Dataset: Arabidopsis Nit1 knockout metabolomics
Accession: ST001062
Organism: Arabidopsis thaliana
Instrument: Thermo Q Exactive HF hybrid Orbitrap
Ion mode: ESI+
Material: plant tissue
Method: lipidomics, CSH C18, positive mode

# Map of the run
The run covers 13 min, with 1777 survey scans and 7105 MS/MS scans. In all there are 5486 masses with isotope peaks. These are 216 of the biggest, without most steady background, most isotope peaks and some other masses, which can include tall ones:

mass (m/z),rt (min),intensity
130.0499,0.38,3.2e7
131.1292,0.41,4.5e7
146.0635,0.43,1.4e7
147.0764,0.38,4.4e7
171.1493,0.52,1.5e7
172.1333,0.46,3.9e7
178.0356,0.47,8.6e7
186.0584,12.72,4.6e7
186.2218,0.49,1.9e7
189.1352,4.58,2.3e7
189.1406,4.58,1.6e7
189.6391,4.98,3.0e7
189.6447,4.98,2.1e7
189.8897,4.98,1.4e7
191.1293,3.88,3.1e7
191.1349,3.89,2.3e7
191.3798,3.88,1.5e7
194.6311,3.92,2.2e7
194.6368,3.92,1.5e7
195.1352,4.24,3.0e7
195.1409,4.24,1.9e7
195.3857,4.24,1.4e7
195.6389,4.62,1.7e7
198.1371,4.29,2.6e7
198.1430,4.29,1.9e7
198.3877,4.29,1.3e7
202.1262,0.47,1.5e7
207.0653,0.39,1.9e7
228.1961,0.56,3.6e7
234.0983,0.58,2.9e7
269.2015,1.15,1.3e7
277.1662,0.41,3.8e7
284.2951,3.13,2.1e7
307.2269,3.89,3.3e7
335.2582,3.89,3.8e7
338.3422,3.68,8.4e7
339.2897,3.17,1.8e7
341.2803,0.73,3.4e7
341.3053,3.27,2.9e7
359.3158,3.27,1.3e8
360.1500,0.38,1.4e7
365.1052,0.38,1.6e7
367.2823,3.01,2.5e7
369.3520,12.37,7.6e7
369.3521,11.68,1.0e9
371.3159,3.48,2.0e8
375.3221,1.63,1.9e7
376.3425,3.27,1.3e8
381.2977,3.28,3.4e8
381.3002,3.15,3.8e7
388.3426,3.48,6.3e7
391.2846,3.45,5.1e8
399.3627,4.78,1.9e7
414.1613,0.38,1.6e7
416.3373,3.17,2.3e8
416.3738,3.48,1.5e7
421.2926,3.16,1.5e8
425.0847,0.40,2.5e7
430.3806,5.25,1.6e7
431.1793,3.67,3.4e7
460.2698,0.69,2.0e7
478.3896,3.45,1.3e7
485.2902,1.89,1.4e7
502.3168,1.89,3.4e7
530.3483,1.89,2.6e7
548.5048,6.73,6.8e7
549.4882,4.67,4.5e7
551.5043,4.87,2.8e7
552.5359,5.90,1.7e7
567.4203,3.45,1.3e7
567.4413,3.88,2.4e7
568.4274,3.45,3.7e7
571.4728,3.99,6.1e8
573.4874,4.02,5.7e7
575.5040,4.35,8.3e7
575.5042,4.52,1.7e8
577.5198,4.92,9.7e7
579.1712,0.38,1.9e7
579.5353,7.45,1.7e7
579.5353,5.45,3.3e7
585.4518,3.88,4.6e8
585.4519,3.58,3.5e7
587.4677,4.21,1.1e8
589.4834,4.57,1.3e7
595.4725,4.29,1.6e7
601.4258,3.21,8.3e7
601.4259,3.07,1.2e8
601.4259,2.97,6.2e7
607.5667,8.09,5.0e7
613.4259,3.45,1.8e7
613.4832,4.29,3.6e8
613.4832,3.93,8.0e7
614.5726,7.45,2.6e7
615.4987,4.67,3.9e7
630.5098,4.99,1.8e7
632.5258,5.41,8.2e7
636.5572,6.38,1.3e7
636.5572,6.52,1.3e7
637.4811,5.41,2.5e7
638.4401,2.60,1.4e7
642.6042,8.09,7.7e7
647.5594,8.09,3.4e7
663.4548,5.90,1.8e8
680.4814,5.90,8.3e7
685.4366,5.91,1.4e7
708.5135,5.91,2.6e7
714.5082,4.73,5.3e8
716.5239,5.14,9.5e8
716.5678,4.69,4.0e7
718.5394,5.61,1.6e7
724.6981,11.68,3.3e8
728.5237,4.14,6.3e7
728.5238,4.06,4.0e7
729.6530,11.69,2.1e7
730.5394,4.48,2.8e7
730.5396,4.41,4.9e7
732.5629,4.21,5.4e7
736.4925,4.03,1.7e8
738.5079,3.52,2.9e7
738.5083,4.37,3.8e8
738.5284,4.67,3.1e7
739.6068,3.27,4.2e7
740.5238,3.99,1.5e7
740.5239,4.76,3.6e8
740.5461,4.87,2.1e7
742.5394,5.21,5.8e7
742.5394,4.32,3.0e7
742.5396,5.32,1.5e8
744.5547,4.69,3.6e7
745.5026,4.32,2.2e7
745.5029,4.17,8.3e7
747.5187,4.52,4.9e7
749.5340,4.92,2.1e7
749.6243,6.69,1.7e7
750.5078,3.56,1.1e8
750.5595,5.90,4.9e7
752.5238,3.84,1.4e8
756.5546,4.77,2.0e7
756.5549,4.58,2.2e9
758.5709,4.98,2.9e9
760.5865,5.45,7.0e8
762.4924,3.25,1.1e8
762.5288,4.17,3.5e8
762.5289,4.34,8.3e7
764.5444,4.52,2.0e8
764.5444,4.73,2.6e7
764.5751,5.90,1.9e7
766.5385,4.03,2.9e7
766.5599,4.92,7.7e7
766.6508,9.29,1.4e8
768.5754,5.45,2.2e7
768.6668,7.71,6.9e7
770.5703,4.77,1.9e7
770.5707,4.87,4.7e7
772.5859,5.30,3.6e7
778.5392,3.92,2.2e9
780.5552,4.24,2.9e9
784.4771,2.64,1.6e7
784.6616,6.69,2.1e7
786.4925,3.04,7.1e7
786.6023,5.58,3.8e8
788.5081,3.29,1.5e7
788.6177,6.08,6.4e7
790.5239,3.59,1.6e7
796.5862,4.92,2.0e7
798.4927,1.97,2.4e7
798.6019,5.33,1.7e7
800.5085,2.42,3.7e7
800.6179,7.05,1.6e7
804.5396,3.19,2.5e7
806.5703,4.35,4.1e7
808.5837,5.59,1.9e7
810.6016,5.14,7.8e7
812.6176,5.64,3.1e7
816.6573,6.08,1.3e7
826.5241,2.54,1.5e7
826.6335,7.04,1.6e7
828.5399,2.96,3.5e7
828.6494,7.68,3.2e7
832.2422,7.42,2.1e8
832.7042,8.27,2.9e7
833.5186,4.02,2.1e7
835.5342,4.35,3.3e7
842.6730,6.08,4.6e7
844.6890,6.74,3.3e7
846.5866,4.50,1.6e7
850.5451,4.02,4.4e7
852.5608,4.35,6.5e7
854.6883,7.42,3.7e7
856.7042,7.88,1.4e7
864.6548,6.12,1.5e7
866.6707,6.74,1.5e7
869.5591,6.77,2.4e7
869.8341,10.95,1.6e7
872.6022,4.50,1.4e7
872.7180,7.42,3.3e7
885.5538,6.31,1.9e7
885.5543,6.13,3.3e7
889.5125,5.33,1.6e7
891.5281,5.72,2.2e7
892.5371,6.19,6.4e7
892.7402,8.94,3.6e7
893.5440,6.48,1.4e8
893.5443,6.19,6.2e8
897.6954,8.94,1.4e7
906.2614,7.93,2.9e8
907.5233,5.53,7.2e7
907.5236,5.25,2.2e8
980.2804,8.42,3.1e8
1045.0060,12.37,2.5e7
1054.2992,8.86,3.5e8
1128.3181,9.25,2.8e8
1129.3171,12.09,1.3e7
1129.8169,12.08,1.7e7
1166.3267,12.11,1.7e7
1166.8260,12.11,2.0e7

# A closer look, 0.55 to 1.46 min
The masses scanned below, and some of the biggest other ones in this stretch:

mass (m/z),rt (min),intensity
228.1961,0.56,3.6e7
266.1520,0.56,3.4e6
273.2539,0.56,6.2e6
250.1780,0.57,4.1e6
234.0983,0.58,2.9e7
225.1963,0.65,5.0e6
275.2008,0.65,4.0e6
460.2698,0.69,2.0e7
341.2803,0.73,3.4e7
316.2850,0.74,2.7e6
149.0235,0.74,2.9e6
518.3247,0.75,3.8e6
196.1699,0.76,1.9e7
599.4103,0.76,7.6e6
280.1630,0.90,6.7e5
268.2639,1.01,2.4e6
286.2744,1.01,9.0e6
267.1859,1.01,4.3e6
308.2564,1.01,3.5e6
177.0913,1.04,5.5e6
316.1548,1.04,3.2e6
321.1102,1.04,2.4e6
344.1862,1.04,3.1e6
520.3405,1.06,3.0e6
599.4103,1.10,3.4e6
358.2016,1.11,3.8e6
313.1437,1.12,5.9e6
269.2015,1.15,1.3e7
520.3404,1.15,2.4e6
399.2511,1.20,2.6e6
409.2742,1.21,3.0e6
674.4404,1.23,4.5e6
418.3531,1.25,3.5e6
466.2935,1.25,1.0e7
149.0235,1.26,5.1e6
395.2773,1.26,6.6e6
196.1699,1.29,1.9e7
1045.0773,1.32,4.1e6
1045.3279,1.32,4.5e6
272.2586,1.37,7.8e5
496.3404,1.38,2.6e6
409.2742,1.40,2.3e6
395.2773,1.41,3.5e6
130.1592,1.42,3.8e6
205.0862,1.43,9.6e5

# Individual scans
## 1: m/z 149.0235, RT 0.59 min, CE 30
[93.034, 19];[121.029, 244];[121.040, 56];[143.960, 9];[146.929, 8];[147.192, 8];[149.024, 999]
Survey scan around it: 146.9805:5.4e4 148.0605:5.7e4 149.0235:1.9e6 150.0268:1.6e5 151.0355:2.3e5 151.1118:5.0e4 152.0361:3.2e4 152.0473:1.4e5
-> Ion formula C8H5O3+; adduct and structure open. Estimated probability 1.00.
Peaks: 149.024 precursor | 121.029 C7H5O2+ (CO lost) | 93.034 C6H5O+ (C2O2 lost)

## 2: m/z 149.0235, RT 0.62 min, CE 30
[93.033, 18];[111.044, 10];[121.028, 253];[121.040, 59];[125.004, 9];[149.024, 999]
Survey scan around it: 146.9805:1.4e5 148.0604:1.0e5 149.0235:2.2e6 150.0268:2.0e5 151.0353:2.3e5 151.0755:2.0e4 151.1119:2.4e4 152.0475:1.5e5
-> Ion formula C8H5O3+; adduct and structure open. Estimated probability 1.00.
Peaks: 149.024 precursor | 121.028 C7H5O2+ (CO lost) | 93.033 C6H5O+ (C2O2 lost)

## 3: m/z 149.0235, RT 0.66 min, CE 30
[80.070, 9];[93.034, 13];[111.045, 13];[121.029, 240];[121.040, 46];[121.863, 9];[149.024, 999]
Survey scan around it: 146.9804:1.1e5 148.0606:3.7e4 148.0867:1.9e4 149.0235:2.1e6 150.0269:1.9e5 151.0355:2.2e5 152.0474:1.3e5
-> Ion formula C8H5O3+; adduct and structure open. Estimated probability 1.00.
Peaks: 149.024 precursor | 121.029 C7H5O2+ (CO lost) | 93.034 C6H5O+ (C2O2 lost)

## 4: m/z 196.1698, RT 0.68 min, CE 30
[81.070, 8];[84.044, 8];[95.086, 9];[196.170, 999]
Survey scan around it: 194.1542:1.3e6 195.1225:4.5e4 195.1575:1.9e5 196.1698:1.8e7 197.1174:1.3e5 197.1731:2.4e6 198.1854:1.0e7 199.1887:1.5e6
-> Ion formula C12H22NO+; adduct and structure open. Estimated probability 1.00.
Peaks: 196.170 precursor | 95.086 C7H11+ (C5H11NO lost) | 84.044 C4H6NO+ (C8H16 lost) | 81.070 C6H9+ (C6H13NO lost)

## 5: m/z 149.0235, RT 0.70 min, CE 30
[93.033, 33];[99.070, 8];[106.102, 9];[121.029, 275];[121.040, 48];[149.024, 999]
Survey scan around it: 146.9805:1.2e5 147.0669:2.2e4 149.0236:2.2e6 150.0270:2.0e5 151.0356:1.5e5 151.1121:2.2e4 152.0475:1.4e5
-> Ion formula C8H5O3+; adduct and structure open. Estimated probability 1.00.
Peaks: 149.024 precursor | 121.029 C7H5O2+ (CO lost) | 93.033 C6H5O+ (C2O2 lost)

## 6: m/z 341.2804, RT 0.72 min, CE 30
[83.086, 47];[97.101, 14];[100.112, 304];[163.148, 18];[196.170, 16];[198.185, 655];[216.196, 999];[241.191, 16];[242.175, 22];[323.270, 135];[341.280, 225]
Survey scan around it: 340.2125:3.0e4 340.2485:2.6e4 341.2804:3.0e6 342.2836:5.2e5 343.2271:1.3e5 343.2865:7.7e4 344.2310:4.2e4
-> CUDA (internal standard), C19H36N2O3, [M+H]+, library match (level 2). SMILES O=C(O)CCCCCCCCCCCN=C(O)NC1CCCCC1 Branching and double-bond position are not determined by this spectrum.
Peaks: 341.280 precursor | 323.270 C19H35N2O2+ (H2O lost) | 242.175 C13H24NO3+ (C6H13N lost) | 241.191 C13H25N2O2+ (C6H12O lost) | 216.196 C12H26NO2+ (C7H11NO lost) | 198.185 C12H24NO+ (C7H13NO2 lost) | 196.170 C12H22NO+ (C7H15NO2 lost) | 163.148 C12H19+ (C7H18N2O3 lost) | 100.112 C6H14N+ | 97.101 C7H13+ | 83.086 C6H11+

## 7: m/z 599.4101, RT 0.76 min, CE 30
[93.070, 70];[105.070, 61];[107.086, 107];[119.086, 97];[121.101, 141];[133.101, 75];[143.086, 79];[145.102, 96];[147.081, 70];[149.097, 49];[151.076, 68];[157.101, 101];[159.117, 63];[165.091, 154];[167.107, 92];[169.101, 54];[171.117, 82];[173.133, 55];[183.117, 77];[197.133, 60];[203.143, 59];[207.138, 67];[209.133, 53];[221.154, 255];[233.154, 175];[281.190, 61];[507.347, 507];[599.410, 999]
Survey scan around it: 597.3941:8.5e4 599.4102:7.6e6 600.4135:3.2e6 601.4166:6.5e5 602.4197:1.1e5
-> Best ion formula, uncertain: C40H55O4+. Estimated probability 0.79.
Peaks: 599.410 precursor | 507.347 C33H47O4+ (C7H8 lost) | 281.190 C20H25O+ | 233.154 C15H21O2+ | 221.154 C14H21O2+ | 209.133 C16H17+ | 207.138 C13H19O2+ | 203.143 C14H19O+ | 197.133 C15H17+ | 183.117 C14H15+ | 173.133 C13H17+ | 171.117 C13H15+ | 169.101 C13H13+ | 167.107 C10H15O2+ | 165.091 C10H13O2+ | 159.117 C12H15+ | 157.101 C12H13+ | 151.076 C9H11O2+ | 149.097 C10H13O+ | 147.081 C10H11O+ | 145.102 C11H13+ | 143.086 C11H11+ | 133.101 C10H13+ | 121.101 C9H13+ | 119.086 C9H11+ | 107.086 C8H11+ | 105.070 C8H9+ | 93.070 C7H9+

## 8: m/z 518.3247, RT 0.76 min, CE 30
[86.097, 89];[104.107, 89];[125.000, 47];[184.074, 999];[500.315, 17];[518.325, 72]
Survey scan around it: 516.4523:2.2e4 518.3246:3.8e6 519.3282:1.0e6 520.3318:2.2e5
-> lysophosphatidylcholine; LPC 18:3; C26H48NO7P; [M+H]+. Double-bond position and branching are not determined.
Peaks: 518.325 precursor | 184.074 C5H15NO4P+ | 125.000 C2H6O4P+ | 104.107 C5H14NO+ | 86.097 C5H12N+

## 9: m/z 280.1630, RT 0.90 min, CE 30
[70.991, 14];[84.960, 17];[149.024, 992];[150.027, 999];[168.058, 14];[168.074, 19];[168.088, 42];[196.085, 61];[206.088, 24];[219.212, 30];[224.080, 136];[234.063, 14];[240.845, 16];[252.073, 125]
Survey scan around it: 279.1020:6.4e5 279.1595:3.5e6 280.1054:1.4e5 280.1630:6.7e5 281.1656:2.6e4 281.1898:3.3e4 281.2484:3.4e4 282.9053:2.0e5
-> Ion formula C16H23O4+; adduct and structure open. What was isolated is the M+1 isotope of that ion.

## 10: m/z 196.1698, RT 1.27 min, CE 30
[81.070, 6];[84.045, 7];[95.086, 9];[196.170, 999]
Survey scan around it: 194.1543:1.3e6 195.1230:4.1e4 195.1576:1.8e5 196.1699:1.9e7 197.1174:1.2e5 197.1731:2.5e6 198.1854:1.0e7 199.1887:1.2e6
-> Ion formula C12H22NO+; adduct and structure open. Estimated probability 1.00.
Peaks: 196.170 precursor | 95.086 C7H11+ (C5H11NO lost) | 84.045 C4H6NO+ (C8H16 lost) | 81.070 C6H9+ (C6H13NO lost)

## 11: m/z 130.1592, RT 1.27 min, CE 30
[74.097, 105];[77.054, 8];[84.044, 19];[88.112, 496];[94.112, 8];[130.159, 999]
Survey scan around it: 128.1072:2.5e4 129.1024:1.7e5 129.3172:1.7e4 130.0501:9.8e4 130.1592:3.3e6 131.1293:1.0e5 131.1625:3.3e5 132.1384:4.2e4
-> Ion formula C8H20N+; adduct and structure open. Estimated probability 1.00.
Peaks: 130.159 precursor | 88.112 C5H14N+ (C3H6 lost) | 74.097 C4H12N+ (C4H8 lost)

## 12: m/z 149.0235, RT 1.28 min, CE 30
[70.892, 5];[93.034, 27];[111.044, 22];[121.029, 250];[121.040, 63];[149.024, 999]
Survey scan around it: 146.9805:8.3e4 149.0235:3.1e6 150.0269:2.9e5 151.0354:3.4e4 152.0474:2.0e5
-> Ion formula C8H5O3+; adduct and structure open. Estimated probability 1.00.
Peaks: 149.024 precursor | 121.029 C7H5O2+ (CO lost) | 93.034 C6H5O+ (C2O2 lost)

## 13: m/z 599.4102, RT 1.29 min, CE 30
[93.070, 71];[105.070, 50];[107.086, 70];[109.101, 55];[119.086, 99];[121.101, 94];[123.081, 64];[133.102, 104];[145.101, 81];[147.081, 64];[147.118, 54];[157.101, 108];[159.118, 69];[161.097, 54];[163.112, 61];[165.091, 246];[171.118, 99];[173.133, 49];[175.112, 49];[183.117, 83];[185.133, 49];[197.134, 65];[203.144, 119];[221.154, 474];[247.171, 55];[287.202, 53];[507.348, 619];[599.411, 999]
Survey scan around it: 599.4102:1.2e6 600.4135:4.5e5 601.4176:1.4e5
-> Ion formula C40H55O4+; adduct and structure open. Estimated probability 0.99.
Peaks: 599.411 precursor | 507.348 C33H47O4+ (C7H8 lost) | 287.202 C19H27O2+ | 221.154 C14H21O2+ | 203.144 C14H19O+ | 197.134 C15H17+ | 185.133 C14H17+ | 183.117 C14H15+ | 175.112 C12H15O+ | 173.133 C13H17+ | 171.118 C13H15+ | 165.091 C10H13O2+ | 163.112 C11H15O+ | 161.097 C11H13O+ | 159.118 C12H15+ | 157.101 C12H13+ | 147.118 C11H15+ | 147.081 C10H11O+ | 145.101 C11H13+ | 133.102 C10H13+ | 123.081 C8H11O+ | 121.101 C9H13+ | 119.086 C9H11+ | 109.101 C8H13+ | 107.086 C8H11+ | 105.070 C8H9+ | 93.070 C7H9+

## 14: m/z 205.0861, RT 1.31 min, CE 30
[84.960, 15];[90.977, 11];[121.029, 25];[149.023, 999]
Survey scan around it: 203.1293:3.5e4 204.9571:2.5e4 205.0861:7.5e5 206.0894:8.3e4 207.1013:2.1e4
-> Ion formula C12H13O3+; adduct and structure open. Possibly formed in the source. Estimated probability 1.00.
Peaks: 149.023 C8H5O3+ (C4H8 lost)

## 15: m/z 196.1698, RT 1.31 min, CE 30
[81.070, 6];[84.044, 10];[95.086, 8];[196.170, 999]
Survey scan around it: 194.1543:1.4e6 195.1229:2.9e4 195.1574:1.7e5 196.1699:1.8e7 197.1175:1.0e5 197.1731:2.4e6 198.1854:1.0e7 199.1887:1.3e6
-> Ion formula C12H22NO+; adduct and structure open. Estimated probability 1.00.
Peaks: 196.170 precursor | 95.086 C7H11+ (C5H11NO lost) | 84.044 C4H6NO+ (C8H16 lost) | 81.070 C6H9+ (C6H13NO lost)

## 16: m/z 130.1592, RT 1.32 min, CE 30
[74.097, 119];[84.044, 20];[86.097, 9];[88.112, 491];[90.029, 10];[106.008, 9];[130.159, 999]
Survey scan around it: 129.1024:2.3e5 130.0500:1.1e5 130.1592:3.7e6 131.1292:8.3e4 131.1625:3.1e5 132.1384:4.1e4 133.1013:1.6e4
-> Ion formula C8H20N+; adduct and structure open. Estimated probability 1.00.
Peaks: 130.159 precursor | 88.112 C5H14N+ (C3H6 lost) | 74.097 C4H12N+ (C4H8 lost)

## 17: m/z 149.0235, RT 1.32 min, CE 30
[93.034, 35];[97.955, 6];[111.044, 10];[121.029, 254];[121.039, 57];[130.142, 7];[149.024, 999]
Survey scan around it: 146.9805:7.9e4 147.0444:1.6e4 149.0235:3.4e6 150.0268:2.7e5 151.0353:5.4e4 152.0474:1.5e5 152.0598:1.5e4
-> Ion formula C8H5O3+; adduct and structure open. Estimated probability 1.00.
Peaks: 149.024 precursor | 121.029 C7H5O2+ (CO lost) | 93.034 C6H5O+ (C2O2 lost)

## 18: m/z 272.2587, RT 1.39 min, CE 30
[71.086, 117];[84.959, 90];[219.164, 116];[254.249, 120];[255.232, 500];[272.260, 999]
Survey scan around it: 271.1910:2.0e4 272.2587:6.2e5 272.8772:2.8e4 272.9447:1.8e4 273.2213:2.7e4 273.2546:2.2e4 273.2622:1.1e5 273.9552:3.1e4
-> [M+H]+ of C16H33NO2; probably Myristoyl Ethanolamide, CCCCCCCCCCCCCC(=O)NCCO or a near isomer. Estimated probability 0.72.
Peaks: 272.260 precursor | 255.232 C16H31O2+ (NH3 lost) | 254.249 C16H32NO+ (H2O lost) | 71.086 C5H11+
Candidates for C16H33NO2 [M+H]+, with the chance of each: 0.12 Myristoyl Ethanolamide, CCCCCCCCCCCCCC(=O)NCCO | 0.88 something else

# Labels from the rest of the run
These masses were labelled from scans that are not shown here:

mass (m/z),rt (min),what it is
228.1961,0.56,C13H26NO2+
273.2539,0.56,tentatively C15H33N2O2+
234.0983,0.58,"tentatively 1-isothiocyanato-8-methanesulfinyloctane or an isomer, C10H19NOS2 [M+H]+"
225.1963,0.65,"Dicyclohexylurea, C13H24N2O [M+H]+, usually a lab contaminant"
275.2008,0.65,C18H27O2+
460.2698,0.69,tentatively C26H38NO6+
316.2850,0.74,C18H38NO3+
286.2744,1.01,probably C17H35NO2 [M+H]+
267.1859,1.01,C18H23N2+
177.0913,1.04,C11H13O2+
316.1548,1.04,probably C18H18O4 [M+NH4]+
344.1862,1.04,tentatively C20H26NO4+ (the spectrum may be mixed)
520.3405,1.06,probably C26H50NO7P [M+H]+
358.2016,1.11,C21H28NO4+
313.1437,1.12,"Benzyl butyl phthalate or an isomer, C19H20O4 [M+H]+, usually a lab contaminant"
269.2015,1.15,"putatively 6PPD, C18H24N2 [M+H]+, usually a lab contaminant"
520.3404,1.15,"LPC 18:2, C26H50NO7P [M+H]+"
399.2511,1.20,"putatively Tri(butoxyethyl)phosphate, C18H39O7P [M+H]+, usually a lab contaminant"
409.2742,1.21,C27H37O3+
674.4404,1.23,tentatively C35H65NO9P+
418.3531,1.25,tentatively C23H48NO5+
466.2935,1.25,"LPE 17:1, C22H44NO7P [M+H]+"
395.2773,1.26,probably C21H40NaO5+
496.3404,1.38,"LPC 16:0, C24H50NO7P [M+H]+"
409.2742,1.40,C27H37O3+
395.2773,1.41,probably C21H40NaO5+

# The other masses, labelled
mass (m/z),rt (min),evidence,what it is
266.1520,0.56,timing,probably [M+K]+ of the molecule that gives 228.1961 (C13H25NO2)
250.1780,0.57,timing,probably [M+Na]+ of the molecule that gives 228.1961 (C13H25NO2)
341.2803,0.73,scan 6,"putatively CUDA (internal standard) or an isomer, C19H36N2O3 [M+H]+, often an added standard"
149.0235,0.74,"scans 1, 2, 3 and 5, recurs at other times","C8H5O3+ (perhaps background, or a peak's tail)"
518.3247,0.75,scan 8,"LPC 18:3, C26H48NO7P [M+H]+"
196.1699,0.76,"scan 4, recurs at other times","C12H22NO+ (perhaps background, or a peak's tail)"
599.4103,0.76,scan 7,tentatively C40H55O4+
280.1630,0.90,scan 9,perhaps an isotope peak of C16H23O4+
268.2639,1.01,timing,probably [M+H-H2O]+ of the molecule that gives 286.2744 (C17H35NO2)
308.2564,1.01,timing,probably [M+Na]+ of the molecule that gives 286.2744 (C17H35NO2)
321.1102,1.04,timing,probably [M+Na]+ of the molecule that gives 316.1548 (C18H18O4)
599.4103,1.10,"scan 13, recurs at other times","C40H55O4+ (perhaps background, or a peak's tail)"
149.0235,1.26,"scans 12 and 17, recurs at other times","C8H5O3+ (perhaps background, or a peak's tail)"
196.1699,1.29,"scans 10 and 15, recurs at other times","C12H22NO+ (perhaps background, or a peak's tail)"
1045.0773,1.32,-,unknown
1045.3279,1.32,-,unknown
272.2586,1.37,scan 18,"likely Myristoyl Ethanolamide or an isomer, C16H33NO2 [M+H]+"
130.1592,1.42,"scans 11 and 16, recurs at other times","C8H20N+ (perhaps background, or a peak's tail)"
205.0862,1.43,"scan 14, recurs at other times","C12H13O3+ (perhaps background, or a peak's tail)"

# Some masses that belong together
- At 0.56 min, 3 masses probably come from one molecule, C13H25NO2: 228.1961 [M+H]+, 250.1780 [M+Na]+ and 266.1520 [M+K]+.
- At 1.01 min, 3 masses probably come from one molecule, C17H35NO2: 286.2744 [M+H]+, 308.2564 [M+Na]+ and 268.2639 [M+H-H2O]+.
- At 1.04 min, 2 masses probably come from one molecule, C18H18O4: 316.1548 [M+NH4]+ and 321.1102 [M+Na]+.